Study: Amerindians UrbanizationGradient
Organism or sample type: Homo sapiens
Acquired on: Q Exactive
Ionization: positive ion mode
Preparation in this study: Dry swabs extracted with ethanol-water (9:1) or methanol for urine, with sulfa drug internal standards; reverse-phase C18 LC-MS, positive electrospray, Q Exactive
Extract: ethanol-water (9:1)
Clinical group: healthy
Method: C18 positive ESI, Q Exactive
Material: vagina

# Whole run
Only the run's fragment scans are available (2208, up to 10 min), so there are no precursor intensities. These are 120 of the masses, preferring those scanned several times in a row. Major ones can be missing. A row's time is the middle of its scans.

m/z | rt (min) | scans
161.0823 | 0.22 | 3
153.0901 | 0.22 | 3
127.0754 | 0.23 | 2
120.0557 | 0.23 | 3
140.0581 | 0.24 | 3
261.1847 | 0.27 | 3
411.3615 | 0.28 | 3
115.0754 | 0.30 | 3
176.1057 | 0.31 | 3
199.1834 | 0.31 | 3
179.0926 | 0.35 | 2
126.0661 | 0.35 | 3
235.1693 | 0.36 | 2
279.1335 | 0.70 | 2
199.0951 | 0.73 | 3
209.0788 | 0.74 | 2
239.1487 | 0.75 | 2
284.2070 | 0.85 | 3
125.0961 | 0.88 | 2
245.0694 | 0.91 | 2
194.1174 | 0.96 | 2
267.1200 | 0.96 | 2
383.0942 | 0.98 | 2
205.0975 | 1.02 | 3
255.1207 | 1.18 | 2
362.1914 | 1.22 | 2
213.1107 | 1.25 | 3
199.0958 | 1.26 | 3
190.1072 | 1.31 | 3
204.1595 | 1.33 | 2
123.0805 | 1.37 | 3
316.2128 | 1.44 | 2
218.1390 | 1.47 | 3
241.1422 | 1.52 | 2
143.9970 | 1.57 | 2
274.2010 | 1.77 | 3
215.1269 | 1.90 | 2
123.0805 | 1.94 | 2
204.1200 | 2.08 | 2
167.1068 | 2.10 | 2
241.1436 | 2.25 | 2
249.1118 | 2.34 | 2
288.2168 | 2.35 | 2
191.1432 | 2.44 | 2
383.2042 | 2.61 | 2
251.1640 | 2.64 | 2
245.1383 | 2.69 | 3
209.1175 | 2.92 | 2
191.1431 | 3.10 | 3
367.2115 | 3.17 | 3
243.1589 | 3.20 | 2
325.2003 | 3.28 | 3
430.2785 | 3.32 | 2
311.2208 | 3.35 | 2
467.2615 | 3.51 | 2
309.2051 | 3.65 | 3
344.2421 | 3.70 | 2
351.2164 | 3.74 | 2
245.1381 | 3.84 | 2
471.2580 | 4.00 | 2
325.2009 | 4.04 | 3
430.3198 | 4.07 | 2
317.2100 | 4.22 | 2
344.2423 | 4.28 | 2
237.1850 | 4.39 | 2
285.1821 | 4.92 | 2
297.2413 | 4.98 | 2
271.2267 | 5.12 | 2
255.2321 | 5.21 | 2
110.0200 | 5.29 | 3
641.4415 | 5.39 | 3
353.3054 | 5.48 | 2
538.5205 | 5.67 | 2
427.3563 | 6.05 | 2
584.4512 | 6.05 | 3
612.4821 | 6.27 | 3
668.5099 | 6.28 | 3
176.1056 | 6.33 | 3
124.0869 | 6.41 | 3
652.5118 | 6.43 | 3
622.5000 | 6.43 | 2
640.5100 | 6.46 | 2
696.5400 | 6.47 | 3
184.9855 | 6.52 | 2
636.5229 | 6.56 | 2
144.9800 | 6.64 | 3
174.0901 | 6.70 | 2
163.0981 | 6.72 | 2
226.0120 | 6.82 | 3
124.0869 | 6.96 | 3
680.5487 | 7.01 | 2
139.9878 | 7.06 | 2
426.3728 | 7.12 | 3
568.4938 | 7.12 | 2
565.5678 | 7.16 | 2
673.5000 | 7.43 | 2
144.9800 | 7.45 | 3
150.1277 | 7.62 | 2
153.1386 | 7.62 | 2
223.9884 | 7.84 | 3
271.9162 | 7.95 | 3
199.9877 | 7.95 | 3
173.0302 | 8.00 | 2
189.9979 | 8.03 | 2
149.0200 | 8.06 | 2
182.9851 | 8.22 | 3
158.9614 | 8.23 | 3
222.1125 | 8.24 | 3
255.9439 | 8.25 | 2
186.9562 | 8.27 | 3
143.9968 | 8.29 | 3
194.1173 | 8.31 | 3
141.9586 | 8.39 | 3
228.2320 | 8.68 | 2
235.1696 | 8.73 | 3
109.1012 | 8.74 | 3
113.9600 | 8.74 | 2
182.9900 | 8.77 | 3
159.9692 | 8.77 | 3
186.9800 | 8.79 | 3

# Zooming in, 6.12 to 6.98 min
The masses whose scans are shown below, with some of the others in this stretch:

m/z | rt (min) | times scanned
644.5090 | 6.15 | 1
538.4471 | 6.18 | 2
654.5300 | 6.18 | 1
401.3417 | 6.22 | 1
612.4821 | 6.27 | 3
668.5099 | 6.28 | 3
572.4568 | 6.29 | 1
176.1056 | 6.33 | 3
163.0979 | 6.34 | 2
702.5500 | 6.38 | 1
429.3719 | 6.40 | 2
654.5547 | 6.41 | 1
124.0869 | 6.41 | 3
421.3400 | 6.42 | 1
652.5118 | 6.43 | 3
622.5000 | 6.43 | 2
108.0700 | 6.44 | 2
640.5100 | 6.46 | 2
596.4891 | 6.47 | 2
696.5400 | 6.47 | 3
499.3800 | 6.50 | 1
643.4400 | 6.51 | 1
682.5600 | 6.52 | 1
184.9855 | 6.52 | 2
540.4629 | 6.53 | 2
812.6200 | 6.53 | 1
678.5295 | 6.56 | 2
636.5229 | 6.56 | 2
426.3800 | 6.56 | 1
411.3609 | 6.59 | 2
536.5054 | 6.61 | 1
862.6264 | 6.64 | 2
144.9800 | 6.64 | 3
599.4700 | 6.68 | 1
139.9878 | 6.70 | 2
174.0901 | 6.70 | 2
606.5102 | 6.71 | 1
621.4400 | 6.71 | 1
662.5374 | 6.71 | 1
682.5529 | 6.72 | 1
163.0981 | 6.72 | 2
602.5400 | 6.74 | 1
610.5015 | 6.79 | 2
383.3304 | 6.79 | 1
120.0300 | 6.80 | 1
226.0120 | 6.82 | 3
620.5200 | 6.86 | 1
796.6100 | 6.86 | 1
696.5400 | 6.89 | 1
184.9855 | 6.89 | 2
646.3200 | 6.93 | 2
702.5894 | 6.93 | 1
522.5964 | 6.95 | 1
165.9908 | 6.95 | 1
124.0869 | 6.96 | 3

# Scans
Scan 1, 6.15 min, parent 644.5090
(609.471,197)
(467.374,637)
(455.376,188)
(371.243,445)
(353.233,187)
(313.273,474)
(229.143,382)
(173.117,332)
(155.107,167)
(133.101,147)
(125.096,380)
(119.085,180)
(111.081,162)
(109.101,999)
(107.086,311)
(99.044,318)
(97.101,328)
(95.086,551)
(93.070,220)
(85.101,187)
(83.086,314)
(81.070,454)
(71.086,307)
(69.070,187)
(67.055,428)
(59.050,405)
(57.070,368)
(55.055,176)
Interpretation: Best ion formula, uncertain: C36H70NO8+.
Assigned peaks: 55.055: C4H7+; 57.070: C4H9+; 59.050: C3H7O+; 67.055: C5H7+; 69.070: C5H9+; 71.086: C5H11+; 81.070: C6H9+; 83.086: C6H11+; 85.101: C6H13+; 93.070: C7H9+; 95.086: C7H11+; 97.101: C7H13+; 99.044: C5H7O2+; 107.086: C8H11+; 109.101: C8H13+; 111.081: C7H11O+; 119.085: C9H11+; 155.107: C9H15O2+; 173.117: C9H17O3+; 229.143: C12H21O4+; 313.273: C19H37O3+; 353.233: C20H33O5+; 371.243: C20H35O6+; 455.376: C27H51O5+ (loss of C9H19NO3); 467.374: C28H51O5+ (loss of C8H19NO3); 609.471: C36H65O7+ (loss of H2O + NH3)

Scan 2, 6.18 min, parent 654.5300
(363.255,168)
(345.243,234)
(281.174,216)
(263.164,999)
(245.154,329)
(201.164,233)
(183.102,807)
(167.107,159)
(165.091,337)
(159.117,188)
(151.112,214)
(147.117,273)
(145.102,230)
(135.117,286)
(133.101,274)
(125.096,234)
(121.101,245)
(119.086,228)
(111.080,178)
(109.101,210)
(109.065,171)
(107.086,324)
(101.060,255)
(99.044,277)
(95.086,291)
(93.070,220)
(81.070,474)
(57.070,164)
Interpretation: Best ion formula, uncertain: C38H72NO7+. Another ion of the same compound would help confirm this. (p = 0.56).
Assigned peaks: 57.070: C4H9+; 81.070: C6H9+; 93.070: C7H9+; 95.086: C7H11+; 99.044: C5H7O2+; 101.060: C5H9O2+; 107.086: C8H11+; 109.065: C7H9O+; 109.101: C8H13+; 111.080: C7H11O+; 119.086: C9H11+; 145.102: C11H13+; 147.117: C11H15+; 151.112: C10H15O+; 159.117: C12H15+; 165.091: C10H13O2+; 167.107: C10H15O2+; 183.102: C10H15O3+; 201.164: C15H21+; 245.154: C16H21O2+; 263.164: C16H23O3+; 281.174: C16H25O4+; 345.243: C22H33O3+

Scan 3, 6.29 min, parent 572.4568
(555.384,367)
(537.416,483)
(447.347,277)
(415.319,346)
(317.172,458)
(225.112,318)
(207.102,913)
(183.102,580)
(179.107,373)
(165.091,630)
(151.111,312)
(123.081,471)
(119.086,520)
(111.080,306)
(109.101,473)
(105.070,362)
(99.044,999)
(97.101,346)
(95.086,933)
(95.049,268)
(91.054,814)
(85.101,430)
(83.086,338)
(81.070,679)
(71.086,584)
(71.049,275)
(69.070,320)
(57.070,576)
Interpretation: Best ion formula, uncertain: C32H62NO7+. (p = 0.78).
Assigned peaks: 57.070: C4H9+; 69.070: C5H9+; 71.049: C4H7O+; 71.086: C5H11+; 81.070: C6H9+; 83.086: C6H11+; 85.101: C6H13+; 91.054: C7H7+; 95.049: C6H7O+; 95.086: C7H11+; 97.101: C7H13+; 99.044: C5H7O2+; 105.070: C8H9+; 109.101: C8H13+; 111.080: C7H11O+; 119.086: C9H11+; 151.111: C10H15O+; 165.091: C10H13O2+; 179.107: C11H15O2+; 183.102: C10H15O3+; 207.102: C12H15O3+; 225.112: C12H17O4+; 537.416: C32H57O6+ (loss of H2O + NH3)

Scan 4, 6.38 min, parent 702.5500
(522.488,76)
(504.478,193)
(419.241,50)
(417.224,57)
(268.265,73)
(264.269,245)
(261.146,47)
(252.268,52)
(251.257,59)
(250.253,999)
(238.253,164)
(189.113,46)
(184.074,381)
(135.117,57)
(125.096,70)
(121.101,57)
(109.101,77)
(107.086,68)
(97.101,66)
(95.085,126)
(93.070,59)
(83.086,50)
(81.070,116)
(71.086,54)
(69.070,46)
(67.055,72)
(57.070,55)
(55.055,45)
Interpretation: Fragments with one fitting formula: 109.101 C8H13+, 107.086 C8H11+, 97.101 C7H13+, 95.085 C7H11+, 93.070 C7H9+, 83.086 C6H11+, 81.070 C6H9+, 71.086 C5H11+, 67.055 C5H7+, 57.070 C4H9+.

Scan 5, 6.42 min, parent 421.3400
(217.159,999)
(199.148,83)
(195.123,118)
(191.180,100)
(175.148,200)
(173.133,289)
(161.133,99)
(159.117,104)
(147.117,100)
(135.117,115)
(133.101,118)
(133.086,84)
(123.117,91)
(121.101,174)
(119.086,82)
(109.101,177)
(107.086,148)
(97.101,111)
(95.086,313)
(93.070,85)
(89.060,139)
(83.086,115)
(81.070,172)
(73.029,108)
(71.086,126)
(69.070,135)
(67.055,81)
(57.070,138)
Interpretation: Fragments with one fitting formula: 173.133 C13H17+, 161.133 C12H17+, 159.117 C12H15+, 147.117 C11H15+, 123.117 C9H15+, 119.086 C9H11+, 109.101 C8H13+, 107.086 C8H11+, 97.101 C7H13+, 95.086 C7H11+, 93.070 C7H9+, 89.060 C4H9O2+, 83.086 C6H11+, 81.070 C6H9+, 73.029 C3H5O2+, 71.086 C5H11+, 69.070 C5H9+, 67.055 C5H7+, 57.070 C4H9+. Tentative formulas, best first: C25H45N2O3+, score 0.21.

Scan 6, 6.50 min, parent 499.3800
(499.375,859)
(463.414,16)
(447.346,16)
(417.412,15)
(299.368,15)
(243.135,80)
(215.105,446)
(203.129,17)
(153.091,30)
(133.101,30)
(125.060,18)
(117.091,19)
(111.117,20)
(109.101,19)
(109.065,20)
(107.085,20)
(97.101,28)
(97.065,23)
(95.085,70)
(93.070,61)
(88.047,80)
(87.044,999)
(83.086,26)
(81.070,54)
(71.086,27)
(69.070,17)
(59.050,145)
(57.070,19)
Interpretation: Fragments with one fitting formula: 95.085 C7H11+, 93.070 C7H9+, 87.044 C4H7O2+, 81.070 C6H9+, 59.050 C3H7O+.

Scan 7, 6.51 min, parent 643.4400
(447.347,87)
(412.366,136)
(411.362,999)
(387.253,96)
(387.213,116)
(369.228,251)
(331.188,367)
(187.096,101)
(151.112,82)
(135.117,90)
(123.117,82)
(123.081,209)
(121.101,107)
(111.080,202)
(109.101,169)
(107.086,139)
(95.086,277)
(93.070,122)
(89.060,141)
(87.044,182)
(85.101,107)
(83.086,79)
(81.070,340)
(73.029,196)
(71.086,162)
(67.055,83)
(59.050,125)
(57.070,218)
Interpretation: Fragments with one fitting formula: 123.117 C9H15+, 109.101 C8H13+, 107.086 C8H11+, 95.086 C7H11+, 93.070 C7H9+, 89.060 C4H9O2+, 87.044 C4H7O2+, 85.101 C6H13+, 83.086 C6H11+, 81.070 C6H9+, 73.029 C3H5O2+, 71.086 C5H11+, 67.055 C5H7+, 59.050 C3H7O+, 57.070 C4H9+.

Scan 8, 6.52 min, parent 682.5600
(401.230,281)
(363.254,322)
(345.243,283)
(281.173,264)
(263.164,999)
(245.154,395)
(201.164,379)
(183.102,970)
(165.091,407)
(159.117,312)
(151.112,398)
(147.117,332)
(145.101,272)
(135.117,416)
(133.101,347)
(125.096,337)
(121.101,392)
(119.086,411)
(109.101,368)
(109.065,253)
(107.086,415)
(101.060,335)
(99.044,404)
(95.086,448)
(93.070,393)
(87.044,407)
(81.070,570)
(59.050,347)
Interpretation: Tentative formulas, best first: C40H76NO7+, score 0.59. If right, neutral C40H75NO7, [M+H]+. Under C40H76NO7+: assigned ions: 363.254 C22H35O4+, 345.243 C22H33O3+, 281.173 C16H25O4+, 263.164 C16H23O3+, 245.154 C16H21O2+, 201.164 C15H21+, 183.102 C10H15O3+, 165.091 C10H13O2+, 159.117 C12H15+, 151.112 C10H15O+, 147.117 C11H15+, 145.101 C11H13+, 119.086 C9H11+, 109.101 C8H13+, 109.065 C7H9O+, 107.086 C8H11+, 101.060 C5H9O2+, 99.044 C5H7O2+, 95.086 C7H11+, 93.070 C7H9+, 87.044 C4H7O2+, 81.070 C6H9+, 59.050 C3H7O+.

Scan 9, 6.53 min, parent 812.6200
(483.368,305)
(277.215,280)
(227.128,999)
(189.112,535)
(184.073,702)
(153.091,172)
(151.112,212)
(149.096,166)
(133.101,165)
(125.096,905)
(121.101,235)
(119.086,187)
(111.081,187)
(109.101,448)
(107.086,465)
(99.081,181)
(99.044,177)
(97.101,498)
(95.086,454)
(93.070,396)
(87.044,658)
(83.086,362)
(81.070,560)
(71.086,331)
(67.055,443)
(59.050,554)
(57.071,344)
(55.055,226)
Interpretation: [M+H]+ of PC 38:3, C46H86NO8P (rule-based lipid annotation).
Assigned peaks: 55.055: C4H7+; 57.071: C4H9+; 59.050: C3H7O+; 67.055: C5H7+; 71.086: C5H11+; 81.070: C6H9+; 83.086: C6H11+; 87.044: C4H7O2+; 93.070: C7H9+; 95.086: C7H11+; 97.101: C7H13+; 99.044: C5H7O2+; 99.081: C6H11O+; 107.086: C8H11+; 109.101: C8H13+; 111.081: C7H11O+; 119.086: C9H11+; 149.096: C10H13O+; 151.112: C10H15O+; 153.091: C9H13O2+; 184.073: C5H15NO4P+; 189.112: C9H17O4+; 227.128: C12H19O4+; 277.215: C18H29O2+

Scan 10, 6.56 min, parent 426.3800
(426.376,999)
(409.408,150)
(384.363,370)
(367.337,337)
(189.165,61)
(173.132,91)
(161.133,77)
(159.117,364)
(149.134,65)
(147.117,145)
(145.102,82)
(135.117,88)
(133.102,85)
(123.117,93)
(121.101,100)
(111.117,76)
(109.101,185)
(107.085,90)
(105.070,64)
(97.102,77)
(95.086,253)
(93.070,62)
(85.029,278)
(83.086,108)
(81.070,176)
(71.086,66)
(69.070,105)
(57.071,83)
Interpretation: Fragments with one fitting formula: 161.133 C12H17+, 159.117 C12H15+, 149.134 C11H17+, 147.117 C11H15+, 145.102 C11H13+, 123.117 C9H15+, 111.117 C8H15+, 109.101 C8H13+, 107.085 C8H11+, 105.070 C8H9+, 97.102 C7H13+, 95.086 C7H11+, 93.070 C7H9+, 85.029 C4H5O2+, 83.086 C6H11+, 81.070 C6H9+, 71.086 C5H11+, 69.070 C5H9+, 57.071 C4H9+.

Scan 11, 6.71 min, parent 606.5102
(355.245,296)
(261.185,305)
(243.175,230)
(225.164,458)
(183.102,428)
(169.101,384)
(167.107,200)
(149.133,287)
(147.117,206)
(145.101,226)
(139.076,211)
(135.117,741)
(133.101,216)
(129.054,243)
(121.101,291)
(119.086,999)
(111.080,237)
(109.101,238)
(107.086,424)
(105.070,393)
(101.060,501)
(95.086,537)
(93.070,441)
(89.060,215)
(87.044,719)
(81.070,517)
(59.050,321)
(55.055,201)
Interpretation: Tentative formulas, best first: C37H68NO5+, score 0.74. If right, neutral C37H64O5, [M+NH4]+. Under C37H68NO5+: peaks explained: 261.185 C17H25O2+, 243.175 C17H23O+, 225.164 C17H21+, 183.102 C10H15O3+, 169.101 C13H13+, 167.107 C10H15O2+, 149.133 C11H17+, 147.117 C11H15+, 145.101 C11H13+, 139.076 C8H11O2+, 129.054 C6H9O3+, 119.086 C9H11+, 111.080 C7H11O+, 109.101 C8H13+, 107.086 C8H11+, 105.070 C8H9+, 101.060 C5H9O2+, 95.086 C7H11+, 93.070 C7H9+, 87.044 C4H7O2+, 81.070 C6H9+, 59.050 C3H7O+, 55.055 C4H7+.

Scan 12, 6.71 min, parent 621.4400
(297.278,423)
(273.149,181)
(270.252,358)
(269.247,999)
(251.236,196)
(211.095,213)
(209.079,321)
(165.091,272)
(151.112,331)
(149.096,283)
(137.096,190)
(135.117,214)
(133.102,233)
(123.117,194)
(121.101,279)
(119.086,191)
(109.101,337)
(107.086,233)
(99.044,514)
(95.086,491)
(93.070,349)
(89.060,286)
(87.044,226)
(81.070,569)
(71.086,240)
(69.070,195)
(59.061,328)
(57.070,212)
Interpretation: Fragments with one fitting formula: 123.117 C9H15+, 119.086 C9H11+, 109.101 C8H13+, 107.086 C8H11+, 95.086 C7H11+, 93.070 C7H9+, 89.060 C4H9O2+, 87.044 C4H7O2+, 81.070 C6H9+, 71.086 C5H11+, 69.070 C5H9+, 59.061 C2H7N2+, 57.070 C4H9+.

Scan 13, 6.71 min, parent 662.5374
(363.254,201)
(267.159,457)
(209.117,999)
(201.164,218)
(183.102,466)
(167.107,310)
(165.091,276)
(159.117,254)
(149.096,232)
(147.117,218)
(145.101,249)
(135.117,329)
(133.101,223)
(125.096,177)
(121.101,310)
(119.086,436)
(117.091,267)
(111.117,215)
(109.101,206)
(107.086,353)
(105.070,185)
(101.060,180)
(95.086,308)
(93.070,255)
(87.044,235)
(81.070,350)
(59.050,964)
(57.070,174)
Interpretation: Tentative formulas, best first: C40H72NO6+, score 0.55. Under C40H72NO6+: assigned ions: 363.254 C22H35O4+, 267.159 C15H23O4+, 209.117 C12H17O3+, 201.164 C15H21+, 183.102 C10H15O3+, 167.107 C10H15O2+, 165.091 C10H13O2+, 159.117 C12H15+, 149.096 C10H13O+, 147.117 C11H15+, 145.101 C11H13+, 119.086 C9H11+, 117.091 C6H13O2+, 111.117 C8H15+, 109.101 C8H13+, 107.086 C8H11+, 105.070 C8H9+, 101.060 C5H9O2+, 95.086 C7H11+, 93.070 C7H9+, 87.044 C4H7O2+, 81.070 C6H9+, 59.050 C3H7O+, 57.070 C4H9+.

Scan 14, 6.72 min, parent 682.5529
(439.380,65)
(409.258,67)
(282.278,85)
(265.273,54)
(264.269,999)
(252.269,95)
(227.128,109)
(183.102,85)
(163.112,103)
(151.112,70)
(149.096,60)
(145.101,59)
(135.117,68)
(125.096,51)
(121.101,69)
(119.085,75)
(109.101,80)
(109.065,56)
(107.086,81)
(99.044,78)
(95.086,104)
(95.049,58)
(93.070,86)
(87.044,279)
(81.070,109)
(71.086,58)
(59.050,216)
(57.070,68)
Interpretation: Fragments with one fitting formula: 145.101 C11H13+, 119.085 C9H11+, 109.101 C8H13+, 107.086 C8H11+, 95.086 C7H11+, 93.070 C7H9+, 87.044 C4H7O2+, 81.070 C6H9+, 71.086 C5H11+, 59.050 C3H7O+, 57.070 C4H9+. Tentative formulas, best first: C40H77NO5P+, score 0.30.

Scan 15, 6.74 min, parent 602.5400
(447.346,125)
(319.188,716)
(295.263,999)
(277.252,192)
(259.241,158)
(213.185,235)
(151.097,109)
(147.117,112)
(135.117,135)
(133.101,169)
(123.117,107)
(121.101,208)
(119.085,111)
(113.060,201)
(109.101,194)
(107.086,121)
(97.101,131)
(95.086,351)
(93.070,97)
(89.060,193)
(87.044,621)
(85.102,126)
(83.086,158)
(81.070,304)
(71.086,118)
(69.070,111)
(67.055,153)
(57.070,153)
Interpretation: Fragments with one fitting formula: 147.117 C11H15+, 123.117 C9H15+, 119.085 C9H11+, 109.101 C8H13+, 107.086 C8H11+, 97.101 C7H13+, 95.086 C7H11+, 93.070 C7H9+, 89.060 C4H9O2+, 87.044 C4H7O2+, 85.102 C6H13+, 83.086 C6H11+, 81.070 C6H9+, 71.086 C5H11+, 69.070 C5H9+, 67.055 C5H7+, 57.070 C4H9+.

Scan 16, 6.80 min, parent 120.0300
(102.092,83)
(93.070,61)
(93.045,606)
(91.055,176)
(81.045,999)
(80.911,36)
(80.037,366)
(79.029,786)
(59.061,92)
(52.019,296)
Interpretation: Fragments with one fitting formula: 81.045 C4H5N2+, 52.019 C3H2N+.

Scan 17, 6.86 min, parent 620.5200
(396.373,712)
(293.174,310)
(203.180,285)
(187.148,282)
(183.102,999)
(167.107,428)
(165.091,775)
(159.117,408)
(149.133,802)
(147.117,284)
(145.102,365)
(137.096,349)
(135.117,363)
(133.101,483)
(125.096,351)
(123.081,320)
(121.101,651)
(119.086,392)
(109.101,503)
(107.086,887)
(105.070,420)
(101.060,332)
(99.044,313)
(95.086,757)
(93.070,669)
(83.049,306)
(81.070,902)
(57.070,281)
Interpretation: Best ion formula, uncertain: C38H70NO5+. (p = 0.53).
Assigned peaks: 57.070: C4H9+; 81.070: C6H9+; 83.049: C5H7O+; 93.070: C7H9+; 95.086: C7H11+; 99.044: C5H7O2+; 101.060: C5H9O2+; 105.070: C8H9+; 107.086: C8H11+; 109.101: C8H13+; 119.086: C9H11+; 137.096: C9H13O+; 145.102: C11H13+; 147.117: C11H15+; 149.133: C11H17+; 159.117: C12H15+; 165.091: C10H13O2+; 167.107: C10H15O2+; 183.102: C10H15O3+; 187.148: C14H19+; 203.180: C15H23+; 293.174: C17H25O4+

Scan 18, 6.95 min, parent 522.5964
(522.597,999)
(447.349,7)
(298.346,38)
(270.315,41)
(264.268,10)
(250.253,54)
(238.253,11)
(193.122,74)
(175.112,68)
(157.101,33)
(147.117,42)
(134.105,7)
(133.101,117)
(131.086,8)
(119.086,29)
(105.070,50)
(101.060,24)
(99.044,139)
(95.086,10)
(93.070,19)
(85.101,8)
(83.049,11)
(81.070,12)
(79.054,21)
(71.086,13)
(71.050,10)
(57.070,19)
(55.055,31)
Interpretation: Best ion formula, uncertain: C36H76N+. A better scan would help confirm this.

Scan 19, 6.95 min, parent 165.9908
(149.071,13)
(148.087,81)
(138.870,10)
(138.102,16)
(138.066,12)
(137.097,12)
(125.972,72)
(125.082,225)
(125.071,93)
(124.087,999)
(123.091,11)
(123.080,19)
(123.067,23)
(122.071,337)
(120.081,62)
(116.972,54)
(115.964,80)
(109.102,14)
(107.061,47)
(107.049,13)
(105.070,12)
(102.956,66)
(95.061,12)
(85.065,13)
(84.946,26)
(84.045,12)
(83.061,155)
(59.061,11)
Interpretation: Unknown.

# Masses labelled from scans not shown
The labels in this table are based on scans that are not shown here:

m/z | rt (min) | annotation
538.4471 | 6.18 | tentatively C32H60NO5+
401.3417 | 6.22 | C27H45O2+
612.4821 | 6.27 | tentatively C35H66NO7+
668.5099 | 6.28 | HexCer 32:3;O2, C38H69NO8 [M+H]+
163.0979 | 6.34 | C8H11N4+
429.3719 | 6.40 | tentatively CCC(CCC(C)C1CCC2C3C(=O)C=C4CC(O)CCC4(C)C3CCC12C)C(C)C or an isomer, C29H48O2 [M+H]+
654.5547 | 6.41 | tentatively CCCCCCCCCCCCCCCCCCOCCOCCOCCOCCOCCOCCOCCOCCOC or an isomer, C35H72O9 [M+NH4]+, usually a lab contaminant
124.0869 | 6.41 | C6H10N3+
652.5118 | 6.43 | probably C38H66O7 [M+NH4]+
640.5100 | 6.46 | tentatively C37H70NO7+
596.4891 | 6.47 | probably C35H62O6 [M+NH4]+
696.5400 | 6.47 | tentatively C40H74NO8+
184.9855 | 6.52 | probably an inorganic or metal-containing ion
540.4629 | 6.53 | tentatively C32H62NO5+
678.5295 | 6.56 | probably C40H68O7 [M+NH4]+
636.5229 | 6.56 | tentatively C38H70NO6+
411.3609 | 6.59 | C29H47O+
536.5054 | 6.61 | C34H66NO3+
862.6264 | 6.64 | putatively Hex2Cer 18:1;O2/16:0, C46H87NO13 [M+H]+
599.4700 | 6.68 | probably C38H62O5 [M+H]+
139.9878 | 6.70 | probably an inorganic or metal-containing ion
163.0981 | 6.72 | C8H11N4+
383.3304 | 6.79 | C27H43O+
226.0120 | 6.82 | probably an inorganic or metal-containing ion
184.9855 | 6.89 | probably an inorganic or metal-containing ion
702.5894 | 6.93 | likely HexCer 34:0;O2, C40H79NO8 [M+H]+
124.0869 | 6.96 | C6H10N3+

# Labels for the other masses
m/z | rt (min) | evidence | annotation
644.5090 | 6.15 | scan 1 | tentatively C36H70NO8+
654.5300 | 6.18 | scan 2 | tentatively C38H72NO7+
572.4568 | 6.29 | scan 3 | tentatively C32H62NO7+
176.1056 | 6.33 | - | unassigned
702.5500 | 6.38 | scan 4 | unassigned
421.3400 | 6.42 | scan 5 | unassigned
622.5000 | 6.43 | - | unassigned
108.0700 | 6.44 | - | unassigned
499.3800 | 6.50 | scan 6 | unassigned
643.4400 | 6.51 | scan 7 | unassigned
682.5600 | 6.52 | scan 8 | unassigned
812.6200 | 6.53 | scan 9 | PC 38:3, C46H86NO8P [M+H]+
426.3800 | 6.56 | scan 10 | unassigned
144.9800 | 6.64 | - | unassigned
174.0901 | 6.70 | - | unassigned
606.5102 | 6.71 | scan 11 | unassigned
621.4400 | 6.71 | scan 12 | unassigned
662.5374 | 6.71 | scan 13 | unassigned
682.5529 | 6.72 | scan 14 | unassigned
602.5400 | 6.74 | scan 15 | unassigned
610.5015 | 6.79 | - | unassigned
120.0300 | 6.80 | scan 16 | unassigned
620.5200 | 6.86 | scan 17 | tentatively C38H70NO5+
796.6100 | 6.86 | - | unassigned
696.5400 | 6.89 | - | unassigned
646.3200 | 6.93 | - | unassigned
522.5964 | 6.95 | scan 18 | tentatively C36H76N+
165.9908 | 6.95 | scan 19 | unassigned